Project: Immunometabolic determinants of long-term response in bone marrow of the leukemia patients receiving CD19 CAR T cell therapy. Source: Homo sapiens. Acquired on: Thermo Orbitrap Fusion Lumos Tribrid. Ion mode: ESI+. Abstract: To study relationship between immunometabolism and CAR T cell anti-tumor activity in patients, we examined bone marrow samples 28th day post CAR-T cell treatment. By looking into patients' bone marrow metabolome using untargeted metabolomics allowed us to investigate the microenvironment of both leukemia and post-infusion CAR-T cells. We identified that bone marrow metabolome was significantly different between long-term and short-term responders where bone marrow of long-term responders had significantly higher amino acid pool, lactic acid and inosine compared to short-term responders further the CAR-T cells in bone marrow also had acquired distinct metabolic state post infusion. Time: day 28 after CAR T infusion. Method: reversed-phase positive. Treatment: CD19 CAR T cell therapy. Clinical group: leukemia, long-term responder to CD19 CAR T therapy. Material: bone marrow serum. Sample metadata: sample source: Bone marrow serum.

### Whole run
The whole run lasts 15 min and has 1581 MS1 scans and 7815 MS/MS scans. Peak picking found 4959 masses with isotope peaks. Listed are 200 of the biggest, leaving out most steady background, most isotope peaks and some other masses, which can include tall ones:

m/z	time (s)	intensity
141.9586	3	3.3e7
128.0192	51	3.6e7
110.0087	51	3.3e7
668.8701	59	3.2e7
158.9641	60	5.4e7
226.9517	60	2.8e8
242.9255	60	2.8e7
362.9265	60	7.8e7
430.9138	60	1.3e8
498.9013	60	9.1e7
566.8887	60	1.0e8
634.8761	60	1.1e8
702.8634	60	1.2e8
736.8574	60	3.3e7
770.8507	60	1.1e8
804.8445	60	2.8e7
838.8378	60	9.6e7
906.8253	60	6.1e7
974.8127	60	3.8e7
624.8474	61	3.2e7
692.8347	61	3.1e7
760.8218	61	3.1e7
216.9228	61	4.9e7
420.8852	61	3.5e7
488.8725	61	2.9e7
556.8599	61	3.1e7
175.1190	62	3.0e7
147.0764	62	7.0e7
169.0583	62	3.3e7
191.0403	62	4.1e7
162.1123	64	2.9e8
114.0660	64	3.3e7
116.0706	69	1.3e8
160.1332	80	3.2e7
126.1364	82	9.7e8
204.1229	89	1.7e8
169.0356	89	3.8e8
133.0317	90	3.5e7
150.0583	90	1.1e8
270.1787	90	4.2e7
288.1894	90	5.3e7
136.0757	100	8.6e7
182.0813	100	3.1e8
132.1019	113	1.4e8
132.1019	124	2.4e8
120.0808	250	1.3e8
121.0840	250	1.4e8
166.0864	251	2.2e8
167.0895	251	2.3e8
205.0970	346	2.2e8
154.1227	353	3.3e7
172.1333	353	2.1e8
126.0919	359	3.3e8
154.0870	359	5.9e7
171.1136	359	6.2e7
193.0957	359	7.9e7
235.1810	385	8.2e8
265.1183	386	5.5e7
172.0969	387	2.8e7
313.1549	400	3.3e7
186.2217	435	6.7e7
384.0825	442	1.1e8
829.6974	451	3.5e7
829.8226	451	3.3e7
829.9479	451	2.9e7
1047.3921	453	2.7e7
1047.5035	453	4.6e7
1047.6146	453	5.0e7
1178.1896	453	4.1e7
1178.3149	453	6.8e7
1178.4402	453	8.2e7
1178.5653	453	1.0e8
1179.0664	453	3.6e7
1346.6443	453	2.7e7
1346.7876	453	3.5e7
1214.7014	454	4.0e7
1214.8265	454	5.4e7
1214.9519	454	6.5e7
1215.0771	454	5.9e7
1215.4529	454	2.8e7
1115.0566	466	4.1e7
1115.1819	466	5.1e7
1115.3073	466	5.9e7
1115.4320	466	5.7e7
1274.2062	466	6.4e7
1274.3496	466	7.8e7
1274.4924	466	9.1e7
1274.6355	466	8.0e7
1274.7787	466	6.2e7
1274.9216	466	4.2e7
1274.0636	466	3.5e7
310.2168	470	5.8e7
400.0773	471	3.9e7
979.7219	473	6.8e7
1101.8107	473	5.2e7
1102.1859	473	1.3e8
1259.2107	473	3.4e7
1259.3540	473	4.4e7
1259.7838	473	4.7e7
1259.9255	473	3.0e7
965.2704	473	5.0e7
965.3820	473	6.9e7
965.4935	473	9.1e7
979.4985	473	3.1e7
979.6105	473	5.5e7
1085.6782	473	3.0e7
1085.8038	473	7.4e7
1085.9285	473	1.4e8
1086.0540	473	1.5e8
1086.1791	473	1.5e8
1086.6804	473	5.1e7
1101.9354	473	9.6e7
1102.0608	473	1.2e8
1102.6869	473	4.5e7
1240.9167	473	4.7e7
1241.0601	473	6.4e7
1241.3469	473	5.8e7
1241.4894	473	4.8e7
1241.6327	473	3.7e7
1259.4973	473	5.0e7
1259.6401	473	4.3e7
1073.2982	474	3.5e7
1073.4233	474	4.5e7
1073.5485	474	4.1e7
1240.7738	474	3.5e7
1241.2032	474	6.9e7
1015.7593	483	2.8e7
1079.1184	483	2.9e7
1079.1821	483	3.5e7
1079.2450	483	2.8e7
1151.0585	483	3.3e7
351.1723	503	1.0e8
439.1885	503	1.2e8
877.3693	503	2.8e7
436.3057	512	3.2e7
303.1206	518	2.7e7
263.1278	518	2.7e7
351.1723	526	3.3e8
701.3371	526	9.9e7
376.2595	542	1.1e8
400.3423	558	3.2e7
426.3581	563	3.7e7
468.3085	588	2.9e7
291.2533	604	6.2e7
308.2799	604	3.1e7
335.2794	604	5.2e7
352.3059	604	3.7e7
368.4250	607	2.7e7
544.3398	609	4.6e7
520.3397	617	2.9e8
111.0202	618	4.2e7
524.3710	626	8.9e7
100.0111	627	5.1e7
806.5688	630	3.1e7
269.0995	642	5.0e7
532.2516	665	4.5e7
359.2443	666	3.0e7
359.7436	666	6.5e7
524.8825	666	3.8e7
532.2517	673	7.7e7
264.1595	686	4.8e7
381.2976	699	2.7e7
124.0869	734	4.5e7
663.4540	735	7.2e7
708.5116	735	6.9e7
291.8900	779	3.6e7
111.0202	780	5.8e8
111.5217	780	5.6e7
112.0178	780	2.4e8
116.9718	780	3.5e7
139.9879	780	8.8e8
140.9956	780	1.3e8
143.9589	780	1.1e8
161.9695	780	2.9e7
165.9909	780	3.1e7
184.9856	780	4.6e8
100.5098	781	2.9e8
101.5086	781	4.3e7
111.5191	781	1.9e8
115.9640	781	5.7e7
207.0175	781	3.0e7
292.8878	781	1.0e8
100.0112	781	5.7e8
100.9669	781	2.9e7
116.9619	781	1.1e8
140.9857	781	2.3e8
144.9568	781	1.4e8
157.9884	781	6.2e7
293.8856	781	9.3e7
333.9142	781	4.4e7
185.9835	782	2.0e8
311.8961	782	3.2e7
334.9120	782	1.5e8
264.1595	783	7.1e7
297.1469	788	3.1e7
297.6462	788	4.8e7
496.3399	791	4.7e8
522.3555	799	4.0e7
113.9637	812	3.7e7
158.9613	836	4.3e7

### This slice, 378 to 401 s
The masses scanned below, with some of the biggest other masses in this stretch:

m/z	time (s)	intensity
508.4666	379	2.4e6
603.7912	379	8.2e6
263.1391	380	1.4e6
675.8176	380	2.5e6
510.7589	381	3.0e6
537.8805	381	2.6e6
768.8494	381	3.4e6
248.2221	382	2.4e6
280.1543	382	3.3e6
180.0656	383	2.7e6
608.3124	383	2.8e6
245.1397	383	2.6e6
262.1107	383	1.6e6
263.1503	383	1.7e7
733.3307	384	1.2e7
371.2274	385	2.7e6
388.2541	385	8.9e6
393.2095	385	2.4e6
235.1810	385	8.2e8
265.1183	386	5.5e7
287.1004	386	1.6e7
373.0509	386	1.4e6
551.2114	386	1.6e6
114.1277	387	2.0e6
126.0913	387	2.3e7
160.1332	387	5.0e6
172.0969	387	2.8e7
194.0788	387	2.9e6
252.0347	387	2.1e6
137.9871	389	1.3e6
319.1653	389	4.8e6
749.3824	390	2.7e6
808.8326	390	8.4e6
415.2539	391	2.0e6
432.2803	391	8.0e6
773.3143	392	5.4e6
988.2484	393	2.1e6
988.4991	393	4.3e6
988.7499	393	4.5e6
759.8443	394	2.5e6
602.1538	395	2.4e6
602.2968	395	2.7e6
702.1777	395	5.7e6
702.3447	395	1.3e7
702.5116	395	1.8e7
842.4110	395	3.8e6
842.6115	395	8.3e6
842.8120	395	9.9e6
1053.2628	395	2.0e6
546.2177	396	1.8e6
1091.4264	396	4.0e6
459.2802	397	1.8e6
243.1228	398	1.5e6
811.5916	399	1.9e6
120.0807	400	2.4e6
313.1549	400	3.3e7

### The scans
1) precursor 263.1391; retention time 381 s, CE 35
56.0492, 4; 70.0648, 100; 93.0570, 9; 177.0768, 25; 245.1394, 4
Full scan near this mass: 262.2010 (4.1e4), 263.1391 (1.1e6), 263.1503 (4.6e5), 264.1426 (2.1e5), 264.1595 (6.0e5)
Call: Ion C14H19N2O3+, likely [M+H]+ of C14H18N2O3; structure open.
Fragment ions:
  70.0648 = C4H8N+
  56.0492 = C3H6N+
Structure candidates for C14H18N2O3 [M+H]+, most likely first:
  0.22 Prolylyphenylalanine, O=C(O)C(Cc1ccccc1)NC(=O)C1CCCN1
  0.78 other

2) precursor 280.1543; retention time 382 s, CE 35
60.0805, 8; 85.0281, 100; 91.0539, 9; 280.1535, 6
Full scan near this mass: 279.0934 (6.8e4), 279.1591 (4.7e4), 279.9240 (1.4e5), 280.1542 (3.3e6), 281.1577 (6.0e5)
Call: [M]+ of Phenylacetyl-carnitine (C15H22NO4); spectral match. C[N+](C)(C)CC(CC(=O)O)OC(=O)Cc1ccccc1 No standard was run, so an isomer is possible.
Fragment ions:
  280.1535 = C15H22NO4+ precursor
  91.0539 = C7H7+ benzyl/tropylium
  85.0281 = C4H5O2+ acylcarnitine marker
  60.0805 = C3H10N+ protonated trimethylamine

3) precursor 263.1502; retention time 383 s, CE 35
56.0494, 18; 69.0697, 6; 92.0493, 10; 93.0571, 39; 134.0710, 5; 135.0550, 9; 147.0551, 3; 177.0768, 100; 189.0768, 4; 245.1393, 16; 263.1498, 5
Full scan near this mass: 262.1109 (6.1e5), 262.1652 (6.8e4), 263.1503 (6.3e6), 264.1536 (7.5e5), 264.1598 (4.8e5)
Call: Ion C13H19N4O2+, likely [M+H]+ of C13H18N4O2; structure open.
Fragment ions:
  263.1498 = C13H19N4O2+ precursor
  245.1393 = C13H17N4O+ loss of H2O
  189.0768 = C9H9N4O+ loss of C4H10O
  177.0768 = C8H9N4O+ loss of C5H10O
  135.0550 = C7H7N2O+
  134.0710 = C7H8N3+
  93.0571 = C6H7N+•
  92.0493 = C6H6N+
  69.0697 = C5H9+
  56.0494 = C3H6N+

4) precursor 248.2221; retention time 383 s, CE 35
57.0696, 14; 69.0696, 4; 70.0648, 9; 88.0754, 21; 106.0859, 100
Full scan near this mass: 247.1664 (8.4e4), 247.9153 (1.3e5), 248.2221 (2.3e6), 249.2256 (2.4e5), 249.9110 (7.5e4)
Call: Composition C13H30NO3+; not identified further. Class: Organonitrogen compounds.
Fragment ions:
  106.0859 = C4H12NO2+
  88.0754 = C4H10NO+
  70.0648 = C4H8N+
  57.0696 = C4H9+

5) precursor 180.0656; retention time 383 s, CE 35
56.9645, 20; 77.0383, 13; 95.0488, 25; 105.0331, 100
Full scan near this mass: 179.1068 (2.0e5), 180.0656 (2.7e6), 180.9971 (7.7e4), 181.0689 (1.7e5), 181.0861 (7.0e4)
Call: Composition C9H10NO3+; not identified further. Class: Benzene and substituted derivatives.
Fragment ions:
  105.0331 = C7H5O+ loss of C2H5NO2
  95.0488 = C6H7O+ loss of C3H3NO2
  77.0383 = C6H5+

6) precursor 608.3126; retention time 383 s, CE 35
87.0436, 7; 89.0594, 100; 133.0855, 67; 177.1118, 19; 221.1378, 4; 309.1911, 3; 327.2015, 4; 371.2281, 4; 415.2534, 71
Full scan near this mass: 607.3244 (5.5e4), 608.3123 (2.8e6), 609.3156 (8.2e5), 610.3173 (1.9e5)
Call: Ion C24H50NO16+, likely [M+NH4]+ of C24H46O16; structure open. Class: Organooxygen compounds.
Fragment ions:
  415.2534 = C18H39O10+
  177.1118 = C8H17O4+
  133.0855 = C6H13O3+
  89.0594 = C4H9O2+
  87.0436 = C4H7O2+
Structure candidates for C24H46O16 [M+NH4]+, most likely first:
  0.18 O=C(O)C1OC(OCCOCCOCCOCCOCCOCCOCCOCCOCCO)C(O)C(O)C1O (in silico)
  0.82 other

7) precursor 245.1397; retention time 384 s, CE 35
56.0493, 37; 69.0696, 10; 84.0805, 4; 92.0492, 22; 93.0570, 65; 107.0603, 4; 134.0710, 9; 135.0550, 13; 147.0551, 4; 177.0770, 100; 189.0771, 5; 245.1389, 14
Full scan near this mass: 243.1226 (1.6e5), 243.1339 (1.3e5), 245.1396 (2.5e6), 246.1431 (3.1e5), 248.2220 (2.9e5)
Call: Comes out with scan 3, and together they fit one molecule, C13H18N4O2, as [M+H]+ there and [M+H-H2O]+ here. So this ion is probably C13H17N4O+.
Fragment ions:
  245.1389 = C13H17N4O+ precursor
  189.0771 = C9H9N4O+ loss of C4H8
  177.0770 = C8H9N4O+ loss of C5H8
  147.0551 = C8H7N2O+ loss of C5H10N2
  135.0550 = C7H7N2O+
  134.0710 = C7H8N3+
  93.0570 = C6H7N+•
  92.0492 = C6H6N+
  84.0805 = C5H10N+
  69.0696 = C5H9+
  56.0493 = C3H6N+

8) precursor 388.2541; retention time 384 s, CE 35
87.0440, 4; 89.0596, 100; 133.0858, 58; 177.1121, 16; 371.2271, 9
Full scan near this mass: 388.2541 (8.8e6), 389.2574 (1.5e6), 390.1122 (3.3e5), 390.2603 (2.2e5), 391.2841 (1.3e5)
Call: Octaethylene glycol, OCCOCCOCCOCCOCCOCCOCCOCCO or a close isomer (C16H34O9, [M+NH4]+). Class: Organooxygen compounds.
Fragment ions:
  371.2271 = C16H35O9+ loss of NH3
  177.1121 = C8H17O4+
  133.0858 = C6H13O3+
  89.0596 = C4H9O2+
Structure candidates for C16H34O9 [M+NH4]+, most likely first:
  0.45 Octaethylene glycol, OCCOCCOCCOCCOCCOCCOCCOCCO
  0.55 other

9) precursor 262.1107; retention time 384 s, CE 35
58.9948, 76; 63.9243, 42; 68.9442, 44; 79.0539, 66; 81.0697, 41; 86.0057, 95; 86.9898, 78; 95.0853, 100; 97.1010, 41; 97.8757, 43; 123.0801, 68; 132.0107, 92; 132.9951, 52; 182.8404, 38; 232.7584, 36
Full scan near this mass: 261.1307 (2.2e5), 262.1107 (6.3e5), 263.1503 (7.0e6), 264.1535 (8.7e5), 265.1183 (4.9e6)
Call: Best ion formula, uncertain: C11H20NO4S+.
Fragment ions:
  132.9951 = C4H5O3S+
  132.0107 = C4H6NO2S+
  123.0801 = C8H11O+
  97.1010 = C7H13+
  95.0853 = C7H11+
  86.9898 = C3H3OS+
  86.0057 = C3H4NS+
  81.0697 = C6H9+
  79.0539 = C6H7+
  58.9948 = C2H3S+

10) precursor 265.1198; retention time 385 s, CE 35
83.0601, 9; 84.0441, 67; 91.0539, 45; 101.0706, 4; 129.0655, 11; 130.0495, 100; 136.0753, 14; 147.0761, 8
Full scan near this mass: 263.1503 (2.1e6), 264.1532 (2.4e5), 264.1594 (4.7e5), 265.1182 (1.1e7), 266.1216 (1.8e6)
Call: Low-mass fragments fit 147.0761 C5H11N2O3+, 136.0753 C8H10NO+, 130.0495 C5H8NO3+, 129.0655 C5H9N2O2+, 91.0539 C7H7+, 84.0441 C4H6NO+, 83.0601 C4H7N2+. Commonly read as 91.0539 (benzyl or tropylium), 84.0441 (glutamate or glutamine fragment), though other structures fit.

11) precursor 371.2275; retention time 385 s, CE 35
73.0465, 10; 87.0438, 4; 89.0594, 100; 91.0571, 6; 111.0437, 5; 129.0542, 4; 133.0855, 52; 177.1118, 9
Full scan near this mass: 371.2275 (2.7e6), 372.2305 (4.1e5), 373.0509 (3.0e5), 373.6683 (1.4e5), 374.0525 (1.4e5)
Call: Appears at about the same time as scan 8, and together they fit one molecule, C16H34O9, as [M+NH4]+ there and [M+H]+ here. Octaethylene glycol, OCCOCCOCCOCCOCCOCCOCCOCCO or a close isomer (C16H34O9, [M+H]+). Class: Organooxygen compounds.
Fragment ions:
  177.1118 = C8H17O4+
  133.0855 = C6H13O3+
  129.0542 = C6H9O3+
  111.0437 = C6H7O2+
  89.0594 = C4H9O2+
Structure candidates for C16H34O9 [M+H]+, most likely first:
  0.45 Octaethylene glycol, OCCOCCOCCOCCOCCOCCOCCOCCO
  0.55 other

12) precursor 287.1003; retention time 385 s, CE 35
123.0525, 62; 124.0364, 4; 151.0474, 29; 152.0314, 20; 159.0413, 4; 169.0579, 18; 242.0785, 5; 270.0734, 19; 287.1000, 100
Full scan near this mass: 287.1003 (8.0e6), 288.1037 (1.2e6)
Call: [M+Na]+, C13H16N2O4, N=C(O)CCC(N=C(O)Cc1ccccc1)C(=O)O, Phenylacetylglutamine [level 2] Regioisomers cannot be ruled out by MS2. Belongs to Organic acids and derivatives > Carboxylic acids and derivatives.
Fragment ions:
  287.1000 = C13H16N2NaO4+ precursor
  270.0734 = C13H13NNaO4+ loss of NH3
  169.0579 = C5H10N2NaO3+
  152.0314 = C5H7NNaO3+
  151.0474 = C5H8N2NaO2+
  123.0525 = C4H8N2NaO+

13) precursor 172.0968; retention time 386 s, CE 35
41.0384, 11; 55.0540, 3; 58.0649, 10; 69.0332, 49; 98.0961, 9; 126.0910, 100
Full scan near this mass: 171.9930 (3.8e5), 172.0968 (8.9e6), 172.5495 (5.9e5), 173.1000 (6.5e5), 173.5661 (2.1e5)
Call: Neutral formula C8H13NO3 ([M+H]+); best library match Levetiracetam acid, SMILES CCC(C(=O)O)N1CCCC1=O. A positional isomer or stereoisomer could give the same spectrum.
Fragment ions:
  126.0910 = C7H12NO+ loss of CH2O2
  98.0961 = C6H12N+ loss of C2H2O3
  69.0332 = C4H5O+
  58.0649 = C3H8N+
  55.0540 = C4H7+
  41.0384 = C3H5+

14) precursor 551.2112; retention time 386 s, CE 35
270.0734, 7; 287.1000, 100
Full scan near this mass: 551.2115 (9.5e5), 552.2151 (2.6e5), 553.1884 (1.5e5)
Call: Comes out with scan 12, and together they fit one molecule, C13H16N2O4, as [M+Na]+ there and [2M+Na]+ here. So this ion is probably C26H32N4NaO8+.
Fragment ions:
  287.1000 = C13H16N2NaO4+
  270.0734 = C13H13NNaO4+

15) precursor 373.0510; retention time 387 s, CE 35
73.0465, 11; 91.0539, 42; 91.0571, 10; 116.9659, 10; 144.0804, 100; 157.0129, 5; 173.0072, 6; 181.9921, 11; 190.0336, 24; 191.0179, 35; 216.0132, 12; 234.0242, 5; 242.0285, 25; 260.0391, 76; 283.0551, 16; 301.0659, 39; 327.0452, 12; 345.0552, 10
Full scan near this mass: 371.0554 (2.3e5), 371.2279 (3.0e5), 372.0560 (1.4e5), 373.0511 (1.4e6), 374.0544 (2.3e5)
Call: Candidate ion formulas, none certain: C13H13N2O11+, score 0.81; C10H15N4NaO8P+, score 0.18. If right, neutral C13H12N2O11, [M+H]+. Assuming C13H13N2O11+: assigned ions: 345.0552 C12H13N2O10+, 327.0452 C12H11N2O9+, 301.0659 C11H13N2O8+, 283.0551 C11H11N2O7+, 260.0391 C9H10NO8+, 242.0285 C9H8NO7+, 234.0242 C7H8NO8+, 216.0132 C7H6NO7+, 191.0179 C6H7O7+, 190.0336 C6H8NO6+, 181.9921 C3H4NO8+, 173.0072 C6H5O6+, 157.0129 C6H5O5+, 144.0804 C10H10N+, 91.0539 C7H7+. Precursor loses CH2O2 to 327.0452.

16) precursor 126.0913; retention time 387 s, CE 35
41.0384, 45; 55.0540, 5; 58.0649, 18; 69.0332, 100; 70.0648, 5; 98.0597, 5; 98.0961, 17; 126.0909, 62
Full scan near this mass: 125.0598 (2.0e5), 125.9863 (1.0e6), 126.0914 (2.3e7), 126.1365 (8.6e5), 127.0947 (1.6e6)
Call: Appears at about the same time as scan 13, which has this ion among its fragments, so it may be a piece broken off in the ion source. From this scan alone: Composition C7H12NO+; not identified further. May be an in-source fragment.
Fragment ions:
  126.0909 = C7H12NO+ precursor
  98.0961 = C6H12N+ loss of CO
  98.0597 = C5H8NO+ loss of C2H4
  70.0648 = C4H8N+ loss of C3H4O
  69.0332 = C4H5O+ loss of C3H7N
  58.0649 = C3H8N+ loss of C4H4O
  55.0540 = C4H7+ loss of C3H5NO
  41.0384 = C3H5+ loss of C4H7NO

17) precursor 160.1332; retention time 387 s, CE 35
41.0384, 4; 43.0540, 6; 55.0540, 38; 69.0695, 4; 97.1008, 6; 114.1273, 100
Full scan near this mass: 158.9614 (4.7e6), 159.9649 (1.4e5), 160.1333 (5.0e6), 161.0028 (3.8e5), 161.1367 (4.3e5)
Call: Composition C8H18NO2+; not identified further. Class: Carboxylic acids and derivatives.
Fragment ions:
  114.1273 = C7H16N+ loss of CH2O2
  97.1008 = C7H13+ loss of CH5NO2
  55.0540 = C4H7+
  43.0540 = C3H7+

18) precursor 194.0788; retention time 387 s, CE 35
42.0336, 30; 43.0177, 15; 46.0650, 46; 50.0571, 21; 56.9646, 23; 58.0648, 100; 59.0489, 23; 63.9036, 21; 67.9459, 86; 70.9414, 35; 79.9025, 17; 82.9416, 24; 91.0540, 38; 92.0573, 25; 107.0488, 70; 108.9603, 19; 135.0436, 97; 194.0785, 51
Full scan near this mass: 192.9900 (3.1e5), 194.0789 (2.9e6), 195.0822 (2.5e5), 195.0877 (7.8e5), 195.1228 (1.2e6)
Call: Comes out with scan 13, and together they fit one molecule, C8H13NO3, as [M+H]+ there and [M+Na]+ here. The ion is then C8H13NNaO3+.
Fragment ions:
  194.0785 = C8H13NNaO3+ precursor
  135.0436 = C8H7O2+
  107.0488 = C7H7O+
  91.0540 = C7H7+
  59.0489 = C3H7O+
  58.0648 = C3H8N+
  46.0650 = C2H8N+
  43.0177 = C2H3O+
  42.0336 = C2H4N+

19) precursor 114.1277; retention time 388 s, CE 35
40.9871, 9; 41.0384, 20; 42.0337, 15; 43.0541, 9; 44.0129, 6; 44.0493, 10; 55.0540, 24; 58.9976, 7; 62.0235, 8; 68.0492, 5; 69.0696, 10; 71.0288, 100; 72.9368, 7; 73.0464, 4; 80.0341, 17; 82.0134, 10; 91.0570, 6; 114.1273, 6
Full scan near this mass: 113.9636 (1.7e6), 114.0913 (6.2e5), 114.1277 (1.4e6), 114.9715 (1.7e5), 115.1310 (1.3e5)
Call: Comes out with scan 17, whose fragments include this mass, so it may be a piece broken off in the ion source. Going by this scan only: Best ion formula, uncertain: C7H16N+. Some main peaks are unassigned, so the spectrum may be mixed. The spectrum may be mixed.

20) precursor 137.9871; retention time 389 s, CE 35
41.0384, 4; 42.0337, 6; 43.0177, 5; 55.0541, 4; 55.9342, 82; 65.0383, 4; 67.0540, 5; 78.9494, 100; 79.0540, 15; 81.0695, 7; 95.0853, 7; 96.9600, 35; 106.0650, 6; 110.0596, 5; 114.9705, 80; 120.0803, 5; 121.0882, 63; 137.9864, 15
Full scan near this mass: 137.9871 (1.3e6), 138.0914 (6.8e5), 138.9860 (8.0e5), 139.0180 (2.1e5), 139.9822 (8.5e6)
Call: Low-mass fragments fit 42.0337 C2H4N+.

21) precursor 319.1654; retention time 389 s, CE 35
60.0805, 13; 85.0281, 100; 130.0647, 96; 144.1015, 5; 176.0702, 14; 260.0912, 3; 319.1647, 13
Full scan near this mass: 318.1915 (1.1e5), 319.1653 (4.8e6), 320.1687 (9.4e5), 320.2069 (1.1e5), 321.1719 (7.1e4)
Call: [M+H]+ of C17H22N2O4; a weak lead is C[N+](C)(C)CC(CC(=O)[O-])OC(=O)Cc1c[nH]c2ccccc12 or something close to it. Class: Indoles and derivatives.
Fragment ions:
  319.1647 = C17H23N2O4+ precursor
  176.0702 = C10H10NO2+
  144.1015 = C7H14NO2+
  130.0647 = C9H8N+
  85.0281 = C4H5O2+
  60.0805 = C3H10N+
Structure candidates for C17H22N2O4 [M+H]+, most likely first:
  0.37 C[N+](C)(C)CC(CC(=O)[O-])OC(=O)Cc1c[nH]c2ccccc12
  0.63 other

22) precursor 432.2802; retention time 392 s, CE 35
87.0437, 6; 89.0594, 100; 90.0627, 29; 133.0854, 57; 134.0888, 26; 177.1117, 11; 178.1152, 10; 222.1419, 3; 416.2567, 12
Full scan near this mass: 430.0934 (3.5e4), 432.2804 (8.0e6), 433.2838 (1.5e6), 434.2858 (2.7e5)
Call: Nonaethylene glycol, OCCOCCOCCOCCOCCOCCOCCOCCOCCO or a close isomer (C18H38O10, [M+NH4]+). Class: Organooxygen compounds.
Fragment ions:
  177.1117 = C8H17O4+
  133.0854 = C6H13O3+
  89.0594 = C4H9O2+
  87.0437 = C4H7O2+
Structure candidates for C18H38O10 [M+NH4]+, most likely first:
  0.43 Nonaethylene glycol, OCCOCCOCCOCCOCCOCCOCCOCCOCCO
  0.57 other

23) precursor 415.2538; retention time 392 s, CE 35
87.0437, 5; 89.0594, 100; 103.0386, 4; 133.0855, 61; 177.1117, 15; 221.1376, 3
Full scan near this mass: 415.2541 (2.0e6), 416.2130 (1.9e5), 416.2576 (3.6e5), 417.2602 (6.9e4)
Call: Appears at about the same time as scan 22, and together they fit one molecule, C18H38O10, as [M+NH4]+ there and [M+H]+ here. [M+H]+ of C18H38O10. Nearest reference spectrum Nonaethylene glycol, OCCOCCOCCOCCOCCOCCOCCOCCOCCO; the fit is partial, so an isomer is as likely. Belongs to Organooxygen compounds.
Fragment ions:
  221.1376 = C10H21O5+
  177.1117 = C8H17O4+
  133.0855 = C6H13O3+
  89.0594 = C4H9O2+
  87.0437 = C4H7O2+

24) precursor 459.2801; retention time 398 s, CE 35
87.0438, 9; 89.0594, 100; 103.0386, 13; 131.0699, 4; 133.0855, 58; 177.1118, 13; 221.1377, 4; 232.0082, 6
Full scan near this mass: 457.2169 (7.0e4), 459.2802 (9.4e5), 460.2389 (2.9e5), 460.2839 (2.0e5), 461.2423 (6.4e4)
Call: Tentatively decaethylene glycol, OCCOCCOCCOCCOCCOCCOCCOCCOCCOCCO (C20H42O11, [M+H]+). Class: Organooxygen compounds.
Fragment ions:
  221.1377 = C10H21O5+
  177.1118 = C8H17O4+
  133.0855 = C6H13O3+
  103.0386 = C4H7O3+
  89.0594 = C4H9O2+
  87.0438 = C4H7O2+
Structure candidates for C20H42O11 [M+H]+, most likely first:
  0.60 decaethylene glycol, OCCOCCOCCOCCOCCOCCOCCOCCOCCOCCO
  0.40 other

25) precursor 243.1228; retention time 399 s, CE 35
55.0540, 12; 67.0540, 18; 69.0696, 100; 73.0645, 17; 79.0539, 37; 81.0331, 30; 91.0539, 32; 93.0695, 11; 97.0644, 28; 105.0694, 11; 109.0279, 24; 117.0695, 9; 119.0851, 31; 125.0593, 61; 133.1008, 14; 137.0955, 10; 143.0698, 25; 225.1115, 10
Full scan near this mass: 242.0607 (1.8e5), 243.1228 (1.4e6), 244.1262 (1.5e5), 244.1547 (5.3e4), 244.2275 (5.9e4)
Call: Composition C12H19O5+; not identified further.
Fragment ions:
  225.1115 = C12H17O4+ loss of H2O
  143.0698 = C7H11O3+
  137.0955 = C9H13O+
  133.1008 = C10H13+
  125.0593 = C7H9O2+
  119.0851 = C9H11+
  117.0695 = C9H9+
  109.0279 = C6H5O2+
  105.0694 = C8H9+
  97.0644 = C6H9O+
  93.0695 = C7H9+
  91.0539 = C7H7+
  81.0331 = C5H5O+
  79.0539 = C6H7+
  73.0645 = C4H9O+
  69.0696 = C5H9+
  67.0540 = C5H7+
  55.0540 = C4H7+

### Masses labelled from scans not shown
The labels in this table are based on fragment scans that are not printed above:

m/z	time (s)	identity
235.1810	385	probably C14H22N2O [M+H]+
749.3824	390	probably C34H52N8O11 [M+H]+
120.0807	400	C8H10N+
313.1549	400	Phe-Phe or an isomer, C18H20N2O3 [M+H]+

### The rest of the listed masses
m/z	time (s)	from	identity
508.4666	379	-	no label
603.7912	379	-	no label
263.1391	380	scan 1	probably C14H18N2O3 [M+H]+
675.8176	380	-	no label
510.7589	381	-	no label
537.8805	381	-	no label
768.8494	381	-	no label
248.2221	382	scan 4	C13H30NO3+
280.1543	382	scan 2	putatively Phenylacetyl-carnitine, C15H22NO4 [M]+
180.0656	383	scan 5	C9H10NO3+
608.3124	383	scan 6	probably C24H46O16 [M+NH4]+
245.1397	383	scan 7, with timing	probably [M+H-H2O]+ of the molecule that gives 263.1503 (C13H18N4O2)
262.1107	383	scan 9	tentatively C11H20NO4S+
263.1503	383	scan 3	probably C13H18N4O2 [M+H]+
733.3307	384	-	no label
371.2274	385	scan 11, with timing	probably [M+H]+ of the molecule that gives 388.2541 (Octaethylene glycol or an isomer), usually a lab contaminant
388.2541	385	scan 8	Octaethylene glycol or an isomer, C16H34O9 [M+NH4]+, usually a lab contaminant
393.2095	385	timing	probably [M+Na]+ of the molecule that gives 388.2541 (Octaethylene glycol or an isomer), usually a lab contaminant
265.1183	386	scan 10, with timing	probably [M+H]+ of the molecule that gives 287.1004 (putatively Phenylacetylglutamine)
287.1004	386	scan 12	putatively Phenylacetylglutamine, C13H16N2O4 [M+Na]+
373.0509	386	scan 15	no label
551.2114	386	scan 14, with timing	probably [2M+Na]+ of the molecule that gives 287.1004 (putatively Phenylacetylglutamine)
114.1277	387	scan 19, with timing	C7H16N+, probably an in-source fragment of the molecule that gives 160.1332 (C8H18NO2+)
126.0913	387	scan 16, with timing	C7H12NO+, probably an in-source fragment of the molecule that gives 172.0969 (putatively Levetiracetam acid)
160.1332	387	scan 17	C8H18NO2+
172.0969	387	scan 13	putatively Levetiracetam acid, C8H13NO3 [M+H]+
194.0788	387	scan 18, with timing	probably [M+Na]+ of the molecule that gives 172.0969 (putatively Levetiracetam acid)
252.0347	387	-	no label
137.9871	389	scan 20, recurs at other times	no label (perhaps background, or a peak's tail)
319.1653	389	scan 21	tentatively C[N+](C)(C)CC(CC(=O)[O-])OC(=O)Cc1c[nH]c2ccccc12 or an isomer, C17H22N2O4 [M+H]+
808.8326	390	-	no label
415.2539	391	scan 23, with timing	probably [M+H]+ of the molecule that gives 432.2803 (Nonaethylene glycol or an isomer), usually a lab contaminant
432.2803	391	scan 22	Nonaethylene glycol or an isomer, C18H38O10 [M+NH4]+, usually a lab contaminant
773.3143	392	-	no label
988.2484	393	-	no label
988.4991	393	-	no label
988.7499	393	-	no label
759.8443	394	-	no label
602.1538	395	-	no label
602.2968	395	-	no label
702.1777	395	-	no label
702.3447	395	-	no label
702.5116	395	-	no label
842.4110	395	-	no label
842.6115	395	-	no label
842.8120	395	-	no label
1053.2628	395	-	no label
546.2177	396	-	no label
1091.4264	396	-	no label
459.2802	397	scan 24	tentatively decaethylene glycol, C20H42O11 [M+H]+, usually a lab contaminant
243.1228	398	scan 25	C12H19O5+
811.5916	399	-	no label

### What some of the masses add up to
- At 383 s, 2 masses probably come from one molecule, C13H18N4O2: 263.1503 [M+H]+ and 245.1397 [M+H-H2O]+.
- At 385 s, 3 masses probably come from one molecule, Octaethylene glycol or an isomer (C16H34O9), usually a lab contaminant: 388.2541 [M+NH4]+, 371.2274 [M+H]+ and 393.2095 [M+Na]+.
- At 386 s, 3 masses probably come from one molecule, putatively Phenylacetylglutamine (C13H16N2O4): 287.1004 [M+Na]+, 265.1183 [M+H]+ and 551.2114 [2M+Na]+.
- At 387 s, 3 masses probably come from one molecule, putatively Levetiracetam acid (C8H13NO3): 172.0969 [M+H]+, 194.0788 [M+Na]+ and 126.0913 fragment.
- At 391 s, 2 masses probably come from one molecule, Nonaethylene glycol or an isomer (C18H38O10), usually a lab contaminant: 432.2803 [M+NH4]+ and 415.2539 [M+H]+.